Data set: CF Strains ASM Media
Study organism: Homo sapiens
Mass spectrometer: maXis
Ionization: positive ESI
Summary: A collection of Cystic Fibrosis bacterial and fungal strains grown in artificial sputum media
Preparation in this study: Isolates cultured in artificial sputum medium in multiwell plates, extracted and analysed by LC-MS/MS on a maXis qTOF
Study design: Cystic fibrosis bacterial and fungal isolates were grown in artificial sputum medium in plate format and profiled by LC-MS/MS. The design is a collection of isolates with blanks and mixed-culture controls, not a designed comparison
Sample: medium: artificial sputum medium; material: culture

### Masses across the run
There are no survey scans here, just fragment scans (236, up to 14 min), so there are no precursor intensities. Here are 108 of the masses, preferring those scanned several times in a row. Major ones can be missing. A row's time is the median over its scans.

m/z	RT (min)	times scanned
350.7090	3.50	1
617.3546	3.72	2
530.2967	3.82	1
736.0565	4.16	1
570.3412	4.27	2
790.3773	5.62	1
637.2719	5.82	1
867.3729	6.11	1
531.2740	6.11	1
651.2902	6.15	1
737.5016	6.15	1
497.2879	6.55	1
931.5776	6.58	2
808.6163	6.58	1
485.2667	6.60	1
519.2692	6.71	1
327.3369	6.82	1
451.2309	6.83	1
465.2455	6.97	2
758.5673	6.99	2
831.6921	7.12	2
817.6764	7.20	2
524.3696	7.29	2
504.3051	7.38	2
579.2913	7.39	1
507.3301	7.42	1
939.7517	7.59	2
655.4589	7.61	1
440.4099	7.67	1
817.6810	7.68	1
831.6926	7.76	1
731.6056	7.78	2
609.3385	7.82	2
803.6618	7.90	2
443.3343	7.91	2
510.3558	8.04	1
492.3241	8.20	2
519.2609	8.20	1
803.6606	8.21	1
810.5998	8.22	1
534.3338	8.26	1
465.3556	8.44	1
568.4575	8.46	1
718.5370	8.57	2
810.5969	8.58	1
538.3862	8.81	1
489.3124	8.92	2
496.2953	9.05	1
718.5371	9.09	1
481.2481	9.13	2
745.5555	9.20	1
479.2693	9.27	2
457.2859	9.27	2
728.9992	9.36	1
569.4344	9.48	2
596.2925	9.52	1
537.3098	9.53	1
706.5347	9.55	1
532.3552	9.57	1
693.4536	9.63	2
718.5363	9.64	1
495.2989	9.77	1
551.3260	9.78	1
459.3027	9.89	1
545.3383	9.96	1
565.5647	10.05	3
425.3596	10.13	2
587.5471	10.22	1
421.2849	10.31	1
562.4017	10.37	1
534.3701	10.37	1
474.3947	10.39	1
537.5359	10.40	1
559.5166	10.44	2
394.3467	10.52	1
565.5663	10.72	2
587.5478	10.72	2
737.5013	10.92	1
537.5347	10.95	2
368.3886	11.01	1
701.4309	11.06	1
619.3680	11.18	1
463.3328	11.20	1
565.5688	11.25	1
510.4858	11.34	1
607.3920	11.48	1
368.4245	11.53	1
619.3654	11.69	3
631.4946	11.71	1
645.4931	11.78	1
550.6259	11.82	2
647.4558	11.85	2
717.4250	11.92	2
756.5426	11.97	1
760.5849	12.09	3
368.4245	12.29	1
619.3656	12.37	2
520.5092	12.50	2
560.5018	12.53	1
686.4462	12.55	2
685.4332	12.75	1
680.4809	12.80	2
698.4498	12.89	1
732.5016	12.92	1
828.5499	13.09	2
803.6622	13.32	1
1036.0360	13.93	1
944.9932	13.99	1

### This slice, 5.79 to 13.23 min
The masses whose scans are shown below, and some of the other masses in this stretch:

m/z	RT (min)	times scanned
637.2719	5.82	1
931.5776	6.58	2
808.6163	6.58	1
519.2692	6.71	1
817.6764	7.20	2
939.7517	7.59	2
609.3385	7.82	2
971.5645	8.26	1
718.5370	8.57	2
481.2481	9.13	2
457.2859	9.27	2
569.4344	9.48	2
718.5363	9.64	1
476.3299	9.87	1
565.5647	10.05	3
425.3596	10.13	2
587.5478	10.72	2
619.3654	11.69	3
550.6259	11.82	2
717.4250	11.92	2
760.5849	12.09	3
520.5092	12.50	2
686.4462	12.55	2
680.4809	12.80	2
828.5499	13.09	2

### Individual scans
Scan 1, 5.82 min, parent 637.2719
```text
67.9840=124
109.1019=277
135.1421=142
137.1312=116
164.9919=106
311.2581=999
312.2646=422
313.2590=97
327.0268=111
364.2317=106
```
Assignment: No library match. No confident formula. Small ions: 109.1019 C8H13+.

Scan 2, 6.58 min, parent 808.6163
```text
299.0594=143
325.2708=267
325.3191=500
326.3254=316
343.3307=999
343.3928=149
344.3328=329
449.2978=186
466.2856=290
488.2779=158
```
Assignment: Best ion formula, uncertain: C45H88NNaO7P+. This ion alone may not settle the call.

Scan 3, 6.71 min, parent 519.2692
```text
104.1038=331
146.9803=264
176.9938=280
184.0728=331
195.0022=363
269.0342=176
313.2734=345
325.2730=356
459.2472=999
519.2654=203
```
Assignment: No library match. No confident formula. Mass differences fit C2H4O2 to 459.2472.

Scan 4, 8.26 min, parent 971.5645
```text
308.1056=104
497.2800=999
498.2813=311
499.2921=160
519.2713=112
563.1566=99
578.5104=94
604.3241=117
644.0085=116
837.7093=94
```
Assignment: Best ion formula, uncertain: C56H86NaO8P2+. This ion alone may not settle the call.

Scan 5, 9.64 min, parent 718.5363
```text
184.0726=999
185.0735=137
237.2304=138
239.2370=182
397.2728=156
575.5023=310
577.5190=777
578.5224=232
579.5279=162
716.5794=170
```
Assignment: Composition C39H77NO8P+; not identified further. Likely class: Glycerophospholipids.
Peak formulas, by exact mass: m/z 184.0726 C5H15NO4P+; m/z 239.2370 C16H31O+; m/z 397.2728 C19H42O6P+; m/z 575.5023 C37H67O4+; m/z 577.5190 C37H69O4+

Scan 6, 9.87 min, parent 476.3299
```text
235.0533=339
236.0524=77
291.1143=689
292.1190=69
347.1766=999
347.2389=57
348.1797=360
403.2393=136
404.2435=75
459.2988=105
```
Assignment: Tentatively bis(2,4-ditert-butylphenyl) hydrogen phosphite, CC(C)(C)c1ccc(OP(O)Oc2ccc(C(C)(C)C)cc2C(C)(C)C)c(C(C)(C)C)c1 (C28H43O3P, [M+NH4]+).
Peak formulas, by exact mass: m/z 291.1143 C16H20O3P+; m/z 347.1766 C20H28O3P+; m/z 403.2393 C24H36O3P+ (C4H11N lost); m/z 459.2988 C28H44O3P+ (NH3 lost)
Ranked candidates for C28H43O3P [M+NH4]+: bis(2,4-ditert-butylphenyl) hydrogen phosphite, CC(C)(C)c1ccc(OP(O)Oc2ccc(C(C)(C)C)cc2C(C)(C)C)c(C(C)(C)C)c1 0.56; something else 0.44

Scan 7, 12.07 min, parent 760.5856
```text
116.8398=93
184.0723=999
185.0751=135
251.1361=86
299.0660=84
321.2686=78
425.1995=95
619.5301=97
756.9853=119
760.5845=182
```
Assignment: [M+H]+ of PC 34:1, C42H82NO8P (rule-based lipid annotation).
Peak formulas, by exact mass: m/z 184.0723 C5H15NO4P+; m/z 299.0660 C13H16O6P+; m/z 619.5301 C39H71O5+; m/z 760.5845 C42H83NO8P+ precursor

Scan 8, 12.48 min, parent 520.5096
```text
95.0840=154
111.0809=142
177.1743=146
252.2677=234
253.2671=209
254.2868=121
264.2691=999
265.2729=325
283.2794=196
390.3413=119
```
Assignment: ceramide; Cer 18:1;O2/16:0; C34H67NO3; [M+H-H2O]+. Double-bond positions are not determined.
Peak formulas, by exact mass: m/z 111.0809 C7H11O+; m/z 252.2677 C17H34N+; m/z 264.2691 C18H34N+

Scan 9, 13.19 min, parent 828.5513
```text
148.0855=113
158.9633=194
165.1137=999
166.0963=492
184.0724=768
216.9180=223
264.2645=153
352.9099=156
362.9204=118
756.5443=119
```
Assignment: Level 3: PC 40:9 | C48H78NO8P | [M+H]+.
Peak formulas, by exact mass: m/z 184.0724 C5H15NO4P+

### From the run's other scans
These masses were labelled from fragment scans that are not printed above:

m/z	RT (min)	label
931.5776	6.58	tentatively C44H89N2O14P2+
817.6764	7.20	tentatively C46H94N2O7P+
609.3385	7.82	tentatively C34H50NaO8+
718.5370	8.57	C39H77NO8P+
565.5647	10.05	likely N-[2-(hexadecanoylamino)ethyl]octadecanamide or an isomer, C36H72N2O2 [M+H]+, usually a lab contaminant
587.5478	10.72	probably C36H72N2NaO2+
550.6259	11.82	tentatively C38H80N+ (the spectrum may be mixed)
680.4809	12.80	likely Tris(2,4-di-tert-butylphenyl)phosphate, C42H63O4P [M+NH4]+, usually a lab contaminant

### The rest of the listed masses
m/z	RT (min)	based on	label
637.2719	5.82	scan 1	unassigned
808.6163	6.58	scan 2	tentatively C45H88NNaO7P+
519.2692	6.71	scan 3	unassigned
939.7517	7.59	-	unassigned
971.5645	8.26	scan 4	tentatively C56H86NaO8P2+
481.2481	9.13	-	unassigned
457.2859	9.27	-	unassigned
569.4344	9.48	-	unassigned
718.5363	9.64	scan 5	C39H77NO8P+
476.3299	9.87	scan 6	tentatively bis(2,4-ditert-butylphenyl) hydrogen phosphite, C28H43O3P [M+NH4]+, usually a lab contaminant
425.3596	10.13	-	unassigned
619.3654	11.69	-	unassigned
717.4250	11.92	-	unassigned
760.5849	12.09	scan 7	PC 34:1, C42H82NO8P [M+H]+
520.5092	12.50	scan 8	Cer 18:1;O2/16:0, C34H67NO3 [M+H-H2O]+
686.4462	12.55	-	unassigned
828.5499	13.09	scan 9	PC 40:9, C48H78NO8P [M+H]+